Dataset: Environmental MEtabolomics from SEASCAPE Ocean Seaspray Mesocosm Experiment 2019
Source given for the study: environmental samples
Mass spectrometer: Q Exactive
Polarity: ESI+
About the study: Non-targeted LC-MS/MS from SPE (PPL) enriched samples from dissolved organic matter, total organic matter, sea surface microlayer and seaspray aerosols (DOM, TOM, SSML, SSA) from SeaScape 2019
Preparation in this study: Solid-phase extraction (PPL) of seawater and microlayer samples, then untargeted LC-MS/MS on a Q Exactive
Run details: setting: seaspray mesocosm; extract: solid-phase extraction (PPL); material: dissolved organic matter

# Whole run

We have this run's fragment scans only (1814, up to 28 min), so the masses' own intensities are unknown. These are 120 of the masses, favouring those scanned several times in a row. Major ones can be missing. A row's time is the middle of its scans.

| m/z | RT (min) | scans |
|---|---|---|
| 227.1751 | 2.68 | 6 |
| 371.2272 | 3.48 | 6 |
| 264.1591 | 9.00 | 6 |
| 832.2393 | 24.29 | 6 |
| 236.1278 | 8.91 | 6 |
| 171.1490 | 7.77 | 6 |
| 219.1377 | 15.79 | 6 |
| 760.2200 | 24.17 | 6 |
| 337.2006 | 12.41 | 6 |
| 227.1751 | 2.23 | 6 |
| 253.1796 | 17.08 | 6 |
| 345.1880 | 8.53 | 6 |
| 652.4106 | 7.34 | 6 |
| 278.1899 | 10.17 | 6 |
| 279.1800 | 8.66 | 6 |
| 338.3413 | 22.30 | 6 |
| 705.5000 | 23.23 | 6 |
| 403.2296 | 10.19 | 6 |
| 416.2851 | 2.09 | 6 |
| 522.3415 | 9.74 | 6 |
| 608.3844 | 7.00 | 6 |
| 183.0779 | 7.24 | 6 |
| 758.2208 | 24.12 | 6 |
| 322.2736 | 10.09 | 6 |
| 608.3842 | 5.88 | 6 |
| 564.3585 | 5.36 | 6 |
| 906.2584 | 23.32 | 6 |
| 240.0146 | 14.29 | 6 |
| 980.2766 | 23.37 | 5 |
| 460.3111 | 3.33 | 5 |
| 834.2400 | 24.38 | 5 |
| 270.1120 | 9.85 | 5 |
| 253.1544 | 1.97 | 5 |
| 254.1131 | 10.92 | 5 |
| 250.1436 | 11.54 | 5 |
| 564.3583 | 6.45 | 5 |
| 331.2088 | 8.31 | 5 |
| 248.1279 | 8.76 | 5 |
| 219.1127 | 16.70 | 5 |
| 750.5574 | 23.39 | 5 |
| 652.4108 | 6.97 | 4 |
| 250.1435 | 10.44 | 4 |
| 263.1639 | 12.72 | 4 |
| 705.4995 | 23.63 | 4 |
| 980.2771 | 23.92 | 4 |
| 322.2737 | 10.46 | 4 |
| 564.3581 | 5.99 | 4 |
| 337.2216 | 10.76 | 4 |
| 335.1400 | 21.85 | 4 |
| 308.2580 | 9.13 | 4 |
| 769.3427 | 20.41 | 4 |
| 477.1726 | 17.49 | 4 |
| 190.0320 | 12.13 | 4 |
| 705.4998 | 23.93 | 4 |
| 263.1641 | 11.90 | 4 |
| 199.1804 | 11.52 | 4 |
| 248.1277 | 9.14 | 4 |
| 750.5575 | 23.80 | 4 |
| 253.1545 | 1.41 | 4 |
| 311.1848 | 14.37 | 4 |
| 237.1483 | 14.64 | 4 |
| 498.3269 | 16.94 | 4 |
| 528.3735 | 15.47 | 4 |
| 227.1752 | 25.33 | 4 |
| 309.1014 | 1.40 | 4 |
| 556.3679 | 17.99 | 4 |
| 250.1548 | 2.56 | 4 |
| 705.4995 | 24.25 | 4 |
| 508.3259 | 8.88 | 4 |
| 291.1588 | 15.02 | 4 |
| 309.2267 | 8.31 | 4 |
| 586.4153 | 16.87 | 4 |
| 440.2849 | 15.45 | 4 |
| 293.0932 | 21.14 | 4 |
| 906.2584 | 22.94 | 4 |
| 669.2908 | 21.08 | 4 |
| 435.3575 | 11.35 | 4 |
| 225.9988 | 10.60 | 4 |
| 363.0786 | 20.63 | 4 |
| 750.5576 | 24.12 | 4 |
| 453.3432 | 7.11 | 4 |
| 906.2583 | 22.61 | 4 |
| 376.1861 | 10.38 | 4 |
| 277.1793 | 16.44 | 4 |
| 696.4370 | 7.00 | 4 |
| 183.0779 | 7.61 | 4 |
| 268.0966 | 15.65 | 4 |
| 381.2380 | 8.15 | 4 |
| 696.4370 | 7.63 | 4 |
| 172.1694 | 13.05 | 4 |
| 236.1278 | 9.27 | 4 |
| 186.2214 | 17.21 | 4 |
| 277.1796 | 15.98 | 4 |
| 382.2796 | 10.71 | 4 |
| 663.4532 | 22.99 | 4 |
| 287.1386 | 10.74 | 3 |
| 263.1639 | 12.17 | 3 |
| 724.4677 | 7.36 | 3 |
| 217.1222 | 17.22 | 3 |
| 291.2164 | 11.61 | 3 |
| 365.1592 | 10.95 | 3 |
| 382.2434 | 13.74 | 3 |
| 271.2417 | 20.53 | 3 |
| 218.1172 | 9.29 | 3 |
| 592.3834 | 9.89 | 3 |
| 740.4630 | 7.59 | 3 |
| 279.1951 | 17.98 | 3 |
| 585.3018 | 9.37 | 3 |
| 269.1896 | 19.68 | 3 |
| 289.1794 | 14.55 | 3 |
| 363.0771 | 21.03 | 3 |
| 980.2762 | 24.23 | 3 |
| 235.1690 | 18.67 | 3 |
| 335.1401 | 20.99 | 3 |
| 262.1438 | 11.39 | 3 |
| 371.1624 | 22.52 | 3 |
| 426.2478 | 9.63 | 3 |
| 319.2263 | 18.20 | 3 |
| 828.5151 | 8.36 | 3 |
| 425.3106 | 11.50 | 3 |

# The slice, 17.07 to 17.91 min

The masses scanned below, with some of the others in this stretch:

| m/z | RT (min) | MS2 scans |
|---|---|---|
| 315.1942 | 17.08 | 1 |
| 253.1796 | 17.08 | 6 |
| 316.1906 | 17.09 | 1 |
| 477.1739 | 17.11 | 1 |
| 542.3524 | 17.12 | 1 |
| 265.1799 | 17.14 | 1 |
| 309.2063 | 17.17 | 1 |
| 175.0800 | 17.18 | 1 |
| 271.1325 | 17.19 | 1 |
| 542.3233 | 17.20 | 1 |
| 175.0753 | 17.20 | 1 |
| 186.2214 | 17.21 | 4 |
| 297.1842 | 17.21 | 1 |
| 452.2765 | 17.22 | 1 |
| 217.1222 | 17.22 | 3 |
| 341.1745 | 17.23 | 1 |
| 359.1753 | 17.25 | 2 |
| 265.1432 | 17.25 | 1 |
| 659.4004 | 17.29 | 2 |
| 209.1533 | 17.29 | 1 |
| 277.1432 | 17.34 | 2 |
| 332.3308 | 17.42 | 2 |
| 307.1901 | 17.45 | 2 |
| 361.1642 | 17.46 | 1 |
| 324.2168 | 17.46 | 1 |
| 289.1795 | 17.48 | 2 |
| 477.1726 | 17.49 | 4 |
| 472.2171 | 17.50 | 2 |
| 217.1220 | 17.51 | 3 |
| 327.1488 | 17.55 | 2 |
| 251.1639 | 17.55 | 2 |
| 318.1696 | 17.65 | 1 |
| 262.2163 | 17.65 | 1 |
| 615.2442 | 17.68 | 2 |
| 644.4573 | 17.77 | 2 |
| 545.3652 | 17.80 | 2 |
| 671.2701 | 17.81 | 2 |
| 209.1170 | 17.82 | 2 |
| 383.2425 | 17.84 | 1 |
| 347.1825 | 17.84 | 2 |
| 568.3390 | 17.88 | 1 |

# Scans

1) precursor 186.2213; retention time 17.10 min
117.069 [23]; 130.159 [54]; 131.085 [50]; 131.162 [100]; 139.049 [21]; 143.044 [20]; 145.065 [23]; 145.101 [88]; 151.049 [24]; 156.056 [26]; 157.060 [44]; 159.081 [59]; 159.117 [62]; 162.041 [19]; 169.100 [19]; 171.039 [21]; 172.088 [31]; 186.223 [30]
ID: The ion is C12H28N+. A better scan would help confirm this. Much of the strong signal is not assigned to this ion.

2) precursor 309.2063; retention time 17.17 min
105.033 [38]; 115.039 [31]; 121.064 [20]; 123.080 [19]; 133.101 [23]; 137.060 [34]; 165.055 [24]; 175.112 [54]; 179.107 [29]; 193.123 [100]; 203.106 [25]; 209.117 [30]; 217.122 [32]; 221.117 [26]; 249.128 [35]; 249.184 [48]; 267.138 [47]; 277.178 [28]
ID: The ion is C18H29O4+. Estimated probability 0.99.
Fragment ions:
- m/z 277.178 C17H25O3+
- m/z 249.184 C16H25O2+
- m/z 221.117 C13H17O3+
- m/z 209.117 C12H17O3+
- m/z 193.123 C12H17O2+
- m/z 179.107 C11H15O2+
- m/z 175.112 C12H15O+
- m/z 165.055 C9H9O3+
- m/z 137.060 C8H9O2+
- m/z 133.101 C10H13+
- m/z 123.080 C8H11O+
- m/z 121.064 C8H9O+
- m/z 115.039 C5H7O3+
- m/z 105.033 C7H5O+

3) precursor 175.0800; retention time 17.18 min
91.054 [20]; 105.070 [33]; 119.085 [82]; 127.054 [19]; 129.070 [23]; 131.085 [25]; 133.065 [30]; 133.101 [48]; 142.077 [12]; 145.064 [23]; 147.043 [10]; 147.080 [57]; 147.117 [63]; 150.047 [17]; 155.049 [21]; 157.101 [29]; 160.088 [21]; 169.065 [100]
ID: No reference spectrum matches. No confident formula.

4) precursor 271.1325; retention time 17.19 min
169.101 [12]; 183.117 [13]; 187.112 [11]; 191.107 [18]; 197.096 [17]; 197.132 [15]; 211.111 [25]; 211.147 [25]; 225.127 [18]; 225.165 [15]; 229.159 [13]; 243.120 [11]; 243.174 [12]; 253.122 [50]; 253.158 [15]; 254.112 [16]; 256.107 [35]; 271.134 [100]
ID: The ion is C17H19O3+. Estimated probability 0.99.
Fragment ions:
- m/z 271.134 C17H19O3+ precursor
- m/z 253.122 C17H17O2+
- m/z 225.127 C16H17O+
- m/z 211.111 C15H15O+
- m/z 197.132 C15H17+
- m/z 197.096 C14H13O+
- m/z 191.107 C12H15O2+
- m/z 187.112 C13H15O+
- m/z 183.117 C14H15+
- m/z 169.101 C13H13+

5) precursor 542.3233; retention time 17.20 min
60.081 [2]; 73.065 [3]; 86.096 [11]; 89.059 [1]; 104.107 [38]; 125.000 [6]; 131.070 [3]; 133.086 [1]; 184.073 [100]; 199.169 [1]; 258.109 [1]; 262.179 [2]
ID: Lipid: LPC 20:5 (C28H48NO7P, [M+H]+).
Fragment ions:
- m/z 184.073 C5H15NO4P+
- m/z 125.000 C2H6O4P+
- m/z 104.107 C5H14NO+
- m/z 86.096 C5H12N+

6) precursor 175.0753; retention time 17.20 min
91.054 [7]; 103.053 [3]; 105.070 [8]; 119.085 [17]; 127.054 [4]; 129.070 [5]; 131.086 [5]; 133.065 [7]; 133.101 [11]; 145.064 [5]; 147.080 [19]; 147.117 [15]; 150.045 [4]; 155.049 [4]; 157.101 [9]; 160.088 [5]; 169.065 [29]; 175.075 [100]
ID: The ion is C11H11O2+. Estimated probability 1.00.
Fragment ions:
- m/z 175.075 C11H11O2+ precursor
- m/z 147.080 C10H11O+
- m/z 145.064 C10H9O+
- m/z 133.065 C9H9O+
- m/z 131.086 C10H11+
- m/z 129.070 C10H9+
- m/z 127.054 C10H7+
- m/z 119.085 C9H11+
- m/z 105.070 C8H9+
- m/z 103.053 C8H7+
- m/z 91.054 C7H7+

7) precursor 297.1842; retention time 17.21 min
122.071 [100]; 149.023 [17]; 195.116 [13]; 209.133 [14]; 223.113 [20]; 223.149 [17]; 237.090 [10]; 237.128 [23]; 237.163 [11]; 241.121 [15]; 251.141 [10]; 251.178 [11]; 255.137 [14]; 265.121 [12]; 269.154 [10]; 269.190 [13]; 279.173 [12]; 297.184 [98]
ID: The ion is C20H25O2+.

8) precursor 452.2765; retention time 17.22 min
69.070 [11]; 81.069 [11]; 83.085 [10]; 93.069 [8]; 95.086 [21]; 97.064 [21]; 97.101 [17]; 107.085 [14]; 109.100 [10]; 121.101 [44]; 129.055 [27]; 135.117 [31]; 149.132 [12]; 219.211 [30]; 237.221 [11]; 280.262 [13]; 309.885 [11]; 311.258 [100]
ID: Fragments are those of a lysophosphatidylethanolamine. Mass fits LPE 16:1, C21H42NO7P, as [M+H]+.
Fragment ions:
- m/z 311.258 C19H35O3+
- m/z 280.262 C18H34NO+
- m/z 237.221 C16H29O+
- m/z 219.211 C16H27+
- m/z 149.132 C11H17+
- m/z 135.117 C10H15+
- m/z 129.055 C6H9O3+
- m/z 121.101 C9H13+
- m/z 109.100 C8H13+
- m/z 107.085 C8H11+
- m/z 97.101 C7H13+
- m/z 97.064 C6H9O+
- m/z 95.086 C7H11+
- m/z 93.069 C7H9+
- m/z 83.085 C6H11+
- m/z 81.069 C6H9+
- m/z 69.070 C5H9+

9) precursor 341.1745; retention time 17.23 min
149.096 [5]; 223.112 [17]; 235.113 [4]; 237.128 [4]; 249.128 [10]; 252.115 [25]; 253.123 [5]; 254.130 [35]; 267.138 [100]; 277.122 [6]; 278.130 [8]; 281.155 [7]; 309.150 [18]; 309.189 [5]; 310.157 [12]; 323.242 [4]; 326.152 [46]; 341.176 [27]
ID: The ion is C21H25O4+. Estimated probability 0.99.
Fragment ions:
- m/z 341.176 C21H25O4+ precursor
- m/z 326.152 C20H22O4+•
- m/z 277.122 C19H17O2+
- m/z 267.138 C18H19O2+
- m/z 254.130 C17H18O2+•
- m/z 252.115 C17H16O2+•
- m/z 249.128 C18H17O+
- m/z 237.128 C17H17O+
- m/z 223.112 C16H15O+
- m/z 149.096 C10H13O+

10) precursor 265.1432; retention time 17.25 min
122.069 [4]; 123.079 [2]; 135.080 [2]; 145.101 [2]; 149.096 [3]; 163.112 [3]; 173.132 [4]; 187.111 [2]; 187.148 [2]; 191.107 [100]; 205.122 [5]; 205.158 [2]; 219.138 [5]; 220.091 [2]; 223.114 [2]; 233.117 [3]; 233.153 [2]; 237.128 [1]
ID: The ion is C15H21O4+. Estimated probability 1.00.
Fragment ions:
- m/z 219.138 C14H19O2+
- m/z 205.122 C13H17O2+
- m/z 191.107 C12H15O2+
- m/z 173.132 C13H17+

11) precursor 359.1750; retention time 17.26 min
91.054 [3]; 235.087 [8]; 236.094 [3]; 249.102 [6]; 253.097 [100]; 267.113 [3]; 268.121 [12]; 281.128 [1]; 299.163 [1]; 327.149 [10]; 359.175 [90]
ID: Ion C23H23N2O2+, likely [M+H]+ of C23H22N2O2; structure open. Estimated probability 0.88.
Fragment ions:
- m/z 359.175 C23H23N2O2+ precursor
- m/z 327.149 C22H19N2O+
- m/z 268.121 C16H16N2O2+•
- m/z 253.097 C15H13N2O2+
- m/z 249.102 C16H13N2O+
- m/z 235.087 C15H11N2O+

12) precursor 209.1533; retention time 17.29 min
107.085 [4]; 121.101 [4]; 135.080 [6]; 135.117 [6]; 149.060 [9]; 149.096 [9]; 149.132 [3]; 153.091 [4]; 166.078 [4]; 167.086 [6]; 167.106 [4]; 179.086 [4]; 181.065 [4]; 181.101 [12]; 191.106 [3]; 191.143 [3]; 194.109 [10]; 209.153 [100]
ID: The ion is C13H21O2+.

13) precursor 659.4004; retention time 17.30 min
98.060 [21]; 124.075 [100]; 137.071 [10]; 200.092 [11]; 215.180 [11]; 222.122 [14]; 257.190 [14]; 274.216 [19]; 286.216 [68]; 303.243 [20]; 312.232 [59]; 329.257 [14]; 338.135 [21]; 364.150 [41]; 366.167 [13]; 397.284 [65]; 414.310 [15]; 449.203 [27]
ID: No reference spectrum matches. No confident formula. Low-mass fragments fit 137.071 C7H9N2O+, 124.075 C7H10NO+, 98.060 C5H8NO+.

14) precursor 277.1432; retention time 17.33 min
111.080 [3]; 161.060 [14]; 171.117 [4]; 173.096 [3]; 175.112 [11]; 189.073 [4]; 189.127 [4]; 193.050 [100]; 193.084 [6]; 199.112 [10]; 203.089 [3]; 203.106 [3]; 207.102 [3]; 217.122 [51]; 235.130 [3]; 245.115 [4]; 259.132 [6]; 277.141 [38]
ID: The ion is C16H21O4+. Estimated probability 0.98.
Fragment ions:
- m/z 277.141 C16H21O4+ precursor
- m/z 259.132 C16H19O3+
- m/z 217.122 C14H17O2+
- m/z 199.112 C14H15O+
- m/z 193.050 C10H9O4+
- m/z 189.127 C13H17O+
- m/z 175.112 C12H15O+
- m/z 161.060 C10H9O2+

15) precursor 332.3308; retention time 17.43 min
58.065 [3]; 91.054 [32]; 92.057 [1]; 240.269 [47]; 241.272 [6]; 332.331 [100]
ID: [M]+ of C23H42N: Benzyl-dimethyl-tetradecylammonium, CCCCCCCCCCCCCC[N+](C)(C)Cc1ccccc1, or an isomer much like it. Estimated probability 0.96. Class: Benzene and substituted derivatives.
Fragment ions:
- m/z 332.331 C23H42N+ precursor
- m/z 240.269 C16H34N+
- m/z 91.054 C7H7+
- m/z 58.065 C3H8N+

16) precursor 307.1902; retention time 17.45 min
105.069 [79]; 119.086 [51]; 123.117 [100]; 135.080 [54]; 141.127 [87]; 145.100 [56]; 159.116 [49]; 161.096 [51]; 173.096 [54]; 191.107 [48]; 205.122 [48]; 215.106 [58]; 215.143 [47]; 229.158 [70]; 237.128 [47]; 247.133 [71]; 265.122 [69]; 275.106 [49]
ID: The ion is C18H27O4+. Estimated probability 0.97.
Fragment ions:
- m/z 247.133 C15H19O3+
- m/z 237.128 C17H17O+
- m/z 229.158 C16H21O+
- m/z 215.143 C15H19O+
- m/z 205.122 C13H17O2+
- m/z 191.107 C12H15O2+
- m/z 173.096 C12H13O+
- m/z 161.096 C11H13O+
- m/z 159.116 C12H15+
- m/z 145.100 C11H13+
- m/z 141.127 C9H17O+
- m/z 135.080 C9H11O+
- m/z 123.117 C9H15+
- m/z 119.086 C9H11+
- m/z 105.069 C8H9+

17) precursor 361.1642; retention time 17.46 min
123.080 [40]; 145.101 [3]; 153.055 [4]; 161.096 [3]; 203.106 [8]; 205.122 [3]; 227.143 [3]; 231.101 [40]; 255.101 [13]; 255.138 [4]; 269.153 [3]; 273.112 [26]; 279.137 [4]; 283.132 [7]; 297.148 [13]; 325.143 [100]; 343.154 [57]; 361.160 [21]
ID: The ion is C20H25O6+. Estimated probability 1.00.
Fragment ions:
- m/z 361.160 C20H25O6+ precursor
- m/z 343.154 C20H23O5+
- m/z 325.143 C20H21O4+
- m/z 297.148 C19H21O3+
- m/z 283.132 C18H19O3+
- m/z 273.112 C16H17O4+
- m/z 255.101 C16H15O3+
- m/z 231.101 C14H15O3+
- m/z 203.106 C13H15O2+
- m/z 153.055 C8H9O3+
- m/z 123.080 C8H11O+

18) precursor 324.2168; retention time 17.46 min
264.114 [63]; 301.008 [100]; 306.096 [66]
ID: Best ion formula, uncertain: C18H30NO4+.

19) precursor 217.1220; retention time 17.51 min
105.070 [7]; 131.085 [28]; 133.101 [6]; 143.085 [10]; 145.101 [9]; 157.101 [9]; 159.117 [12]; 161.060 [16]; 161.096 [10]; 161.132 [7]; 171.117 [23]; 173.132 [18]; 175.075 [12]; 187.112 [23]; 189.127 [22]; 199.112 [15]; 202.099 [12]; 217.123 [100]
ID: The ion is C14H17O2+. Estimated probability 1.00.
Fragment ions:
- m/z 217.123 C14H17O2+ precursor
- m/z 202.099 C13H14O2+•
- m/z 199.112 C14H15O+
- m/z 189.127 C13H17O+
- m/z 187.112 C13H15O+
- m/z 175.075 C11H11O2+
- m/z 173.132 C13H17+
- m/z 171.117 C13H15+
- m/z 161.132 C12H17+
- m/z 161.096 C11H13O+
- m/z 161.060 C10H9O2+
- m/z 159.117 C12H15+
- m/z 157.101 C12H13+
- m/z 145.101 C11H13+
- m/z 143.085 C11H11+
- m/z 133.101 C10H13+
- m/z 131.085 C10H11+
- m/z 105.070 C8H9+

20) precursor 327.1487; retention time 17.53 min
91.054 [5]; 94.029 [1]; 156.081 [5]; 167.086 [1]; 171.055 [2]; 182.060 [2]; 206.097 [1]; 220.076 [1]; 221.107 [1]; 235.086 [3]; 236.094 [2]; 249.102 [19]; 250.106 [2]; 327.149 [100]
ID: Ion C22H19N2O+, likely [M+H]+ of C22H18N2O; structure open. Estimated probability 0.97.
Fragment ions:
- m/z 327.149 C22H19N2O+ precursor
- m/z 249.102 C16H13N2O+
- m/z 236.094 C15H12N2O+•
- m/z 235.086 C15H11N2O+
- m/z 206.097 C15H12N+
- m/z 182.060 C12H8NO+
- m/z 171.055 C10H7N2O+
- m/z 156.081 C11H10N+
- m/z 91.054 C7H7+

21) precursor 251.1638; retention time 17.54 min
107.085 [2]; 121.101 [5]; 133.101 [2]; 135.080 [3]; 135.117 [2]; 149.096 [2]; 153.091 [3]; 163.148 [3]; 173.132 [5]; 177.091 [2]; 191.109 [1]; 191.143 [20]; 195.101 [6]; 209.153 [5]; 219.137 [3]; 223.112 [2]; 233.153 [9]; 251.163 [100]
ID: The ion is C15H23O3+. Estimated probability 1.00.
Fragment ions:
- m/z 251.163 C15H23O3+ precursor
- m/z 233.153 C15H21O2+
- m/z 219.137 C14H19O2+
- m/z 209.153 C13H21O2+
- m/z 195.101 C11H15O3+
- m/z 191.143 C13H19O+
- m/z 177.091 C11H13O2+
- m/z 173.132 C13H17+
- m/z 163.148 C12H19+
- m/z 153.091 C9H13O2+
- m/z 149.096 C10H13O+
- m/z 135.117 C10H15+
- m/z 135.080 C9H11O+
- m/z 133.101 C10H13+
- m/z 121.101 C9H13+
- m/z 107.085 C8H11+

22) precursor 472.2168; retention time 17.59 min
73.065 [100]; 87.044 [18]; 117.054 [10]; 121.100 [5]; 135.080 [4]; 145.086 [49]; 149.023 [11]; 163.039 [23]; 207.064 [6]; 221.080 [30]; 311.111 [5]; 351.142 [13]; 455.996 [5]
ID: Ion C22H34NO10+, likely [M+NH4]+ of C22H30O10; structure open. Estimated probability 0.99.
Fragment ions:
- m/z 311.111 C15H19O7+
- m/z 221.080 C12H13O4+
- m/z 207.064 C11H11O4+
- m/z 163.039 C9H7O3+
- m/z 149.023 C8H5O3+
- m/z 145.086 C7H13O3+
- m/z 135.080 C9H11O+
- m/z 121.100 C9H13+
- m/z 117.054 C5H9O3+
- m/z 87.044 C4H7O2+
- m/z 73.065 C4H9O+

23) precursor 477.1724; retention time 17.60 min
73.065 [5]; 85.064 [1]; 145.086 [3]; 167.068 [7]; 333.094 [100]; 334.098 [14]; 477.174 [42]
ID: Elutes with scan 22, and together they fit one molecule, C22H30O10, as [M+NH4]+ there and [M+Na]+ here. The ion is then C22H30NaO10+.
Fragment ions:
- m/z 477.174 C22H30NaO10+ precursor
- m/z 333.094 C15H18NaO7+
- m/z 167.068 C7H12NaO3+
- m/z 73.065 C4H9O+

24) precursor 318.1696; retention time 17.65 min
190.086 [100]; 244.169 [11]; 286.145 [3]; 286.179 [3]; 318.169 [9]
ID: The ion is C18H24NO4+. Estimated probability 0.99. Class: Isocoumarans.
Fragment ions:
- m/z 318.169 C18H24NO4+ precursor
- m/z 244.169 C16H22NO+
- m/z 190.086 C11H12NO2+

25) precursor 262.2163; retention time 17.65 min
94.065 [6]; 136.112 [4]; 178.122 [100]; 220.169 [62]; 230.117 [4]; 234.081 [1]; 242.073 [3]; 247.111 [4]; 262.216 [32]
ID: The ion is C17H28NO+. Estimated probability 0.99.
Fragment ions:
- m/z 262.216 C17H28NO+ precursor
- m/z 220.169 C14H22NO+
- m/z 178.122 C11H16NO+
- m/z 94.065 C6H8N+

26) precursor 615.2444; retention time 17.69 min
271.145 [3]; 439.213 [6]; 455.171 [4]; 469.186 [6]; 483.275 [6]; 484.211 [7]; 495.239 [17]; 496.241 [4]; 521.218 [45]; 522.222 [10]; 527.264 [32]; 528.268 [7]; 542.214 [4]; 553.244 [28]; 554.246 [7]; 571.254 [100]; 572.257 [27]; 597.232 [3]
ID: Ion C33H35N4O8+, likely [M+H]+ of C33H34N4O8; structure open. Estimated probability 0.97. Class: Tetrapyrroles and derivatives.
Fragment ions:
- m/z 571.254 C32H35N4O6+
- m/z 553.244 C32H33N4O5+
- m/z 527.264 C31H35N4O4+
- m/z 495.239 C30H31N4O3+
- m/z 484.211 C30H30NO5+
- m/z 483.275 C30H35N4O2+
- m/z 469.186 C27H25N4O4+
- m/z 455.171 C26H23N4O4+
- m/z 439.213 C27H27N4O2+

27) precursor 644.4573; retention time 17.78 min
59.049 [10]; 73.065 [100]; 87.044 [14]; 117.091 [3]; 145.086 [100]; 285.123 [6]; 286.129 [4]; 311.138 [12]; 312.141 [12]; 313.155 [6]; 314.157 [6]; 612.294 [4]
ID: Ion C31H66NO12+, likely [M+NH4]+ of C31H62O12; structure open. Estimated probability 0.73.
Fragment ions:
- m/z 145.086 C7H13O3+
- m/z 87.044 C4H7O2+
- m/z 73.065 C4H9O+
- m/z 59.049 C3H7O+

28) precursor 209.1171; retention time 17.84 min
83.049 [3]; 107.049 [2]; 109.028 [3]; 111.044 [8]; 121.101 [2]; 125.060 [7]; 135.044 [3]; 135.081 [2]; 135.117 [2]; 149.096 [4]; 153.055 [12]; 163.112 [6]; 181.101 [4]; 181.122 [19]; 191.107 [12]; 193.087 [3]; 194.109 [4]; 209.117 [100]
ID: The ion is C12H17O3+. Estimated probability 1.00.
Fragment ions:
- m/z 209.117 C12H17O3+ precursor
- m/z 193.087 C11H13O3+
- m/z 191.107 C12H15O2+
- m/z 181.122 C11H17O2+
- m/z 163.112 C11H15O+
- m/z 153.055 C8H9O3+
- m/z 149.096 C10H13O+
- m/z 135.117 C10H15+
- m/z 135.081 C9H11O+
- m/z 135.044 C8H7O2+
- m/z 125.060 C7H9O2+
- m/z 121.101 C9H13+
- m/z 111.044 C6H7O2+
- m/z 109.028 C6H5O2+
- m/z 107.049 C7H7O+
- m/z 83.049 C5H7O+

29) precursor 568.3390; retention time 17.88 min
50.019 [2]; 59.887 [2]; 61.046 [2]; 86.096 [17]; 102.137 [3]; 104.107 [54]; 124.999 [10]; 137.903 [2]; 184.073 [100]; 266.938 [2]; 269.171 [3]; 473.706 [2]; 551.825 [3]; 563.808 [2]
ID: [M+H]+ of LPC 22:6, C30H50NO7P (rule-based lipid annotation).
Fragment ions:
- m/z 184.073 C5H15NO4P+
- m/z 124.999 C2H6O4P+
- m/z 104.107 C5H14NO+
- m/z 86.096 C5H12N+

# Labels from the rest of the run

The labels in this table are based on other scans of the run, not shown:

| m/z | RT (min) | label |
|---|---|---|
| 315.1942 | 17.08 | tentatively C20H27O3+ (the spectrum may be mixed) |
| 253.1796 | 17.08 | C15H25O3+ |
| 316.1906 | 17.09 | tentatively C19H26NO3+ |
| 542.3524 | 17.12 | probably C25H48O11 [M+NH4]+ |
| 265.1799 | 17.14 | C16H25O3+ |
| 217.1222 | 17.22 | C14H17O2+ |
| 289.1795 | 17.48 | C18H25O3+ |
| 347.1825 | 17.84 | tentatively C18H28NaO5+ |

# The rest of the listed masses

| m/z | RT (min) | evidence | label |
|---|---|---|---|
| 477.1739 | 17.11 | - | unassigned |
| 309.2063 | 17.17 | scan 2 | C18H29O4+ |
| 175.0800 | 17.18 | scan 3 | unassigned |
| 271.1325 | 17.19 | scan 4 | C17H19O3+ |
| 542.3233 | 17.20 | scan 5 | LPC 20:5, C28H48NO7P [M+H]+ |
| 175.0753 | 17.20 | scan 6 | C11H11O2+ |
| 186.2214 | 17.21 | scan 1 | probably C12H28N+ (the spectrum may be mixed) |
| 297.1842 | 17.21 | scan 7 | probably C20H25O2+ |
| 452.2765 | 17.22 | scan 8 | LPE 16:1, C21H42NO7P [M+H]+ |
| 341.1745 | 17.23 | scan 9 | C21H25O4+ |
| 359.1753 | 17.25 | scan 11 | probably C23H22N2O2 [M+H]+ |
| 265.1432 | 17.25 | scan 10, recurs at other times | C15H21O4+ (perhaps background, or a peak's tail) |
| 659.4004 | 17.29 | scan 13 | unassigned |
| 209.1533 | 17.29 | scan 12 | probably C13H21O2+ |
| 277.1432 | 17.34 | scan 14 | C16H21O4+ |
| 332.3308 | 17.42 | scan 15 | Benzyl-dimethyl-tetradecylammonium or an isomer, C23H42N [M]+, usually a lab contaminant |
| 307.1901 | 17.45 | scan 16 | C18H27O4+ |
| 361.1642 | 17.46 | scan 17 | C20H25O6+ |
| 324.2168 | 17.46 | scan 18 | tentatively C18H30NO4+ |
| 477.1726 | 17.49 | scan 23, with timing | probably [M+Na]+ of the molecule that gives 472.2171 (C22H30O10) |
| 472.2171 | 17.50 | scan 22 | probably C22H30O10 [M+NH4]+ |
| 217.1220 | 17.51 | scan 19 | C14H17O2+ |
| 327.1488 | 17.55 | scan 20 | probably C22H18N2O [M+H]+ |
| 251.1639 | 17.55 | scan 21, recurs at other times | C15H23O3+ (perhaps background, or a peak's tail) |
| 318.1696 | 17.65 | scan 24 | C18H24NO4+ |
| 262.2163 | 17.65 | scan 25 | C17H28NO+ |
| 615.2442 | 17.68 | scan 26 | probably C33H34N4O8 [M+H]+ |
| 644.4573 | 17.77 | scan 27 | probably C31H62O12 [M+NH4]+ |
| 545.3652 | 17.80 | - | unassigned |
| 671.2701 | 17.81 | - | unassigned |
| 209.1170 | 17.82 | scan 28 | C12H17O3+ |
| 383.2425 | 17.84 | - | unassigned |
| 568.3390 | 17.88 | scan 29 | LPC 22:6, C30H50NO7P [M+H]+ |

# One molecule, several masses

- At 17.50 min, 2 masses probably come from one molecule, C22H30O10: 472.2171 [M+NH4]+ and 477.1726 [M+Na]+.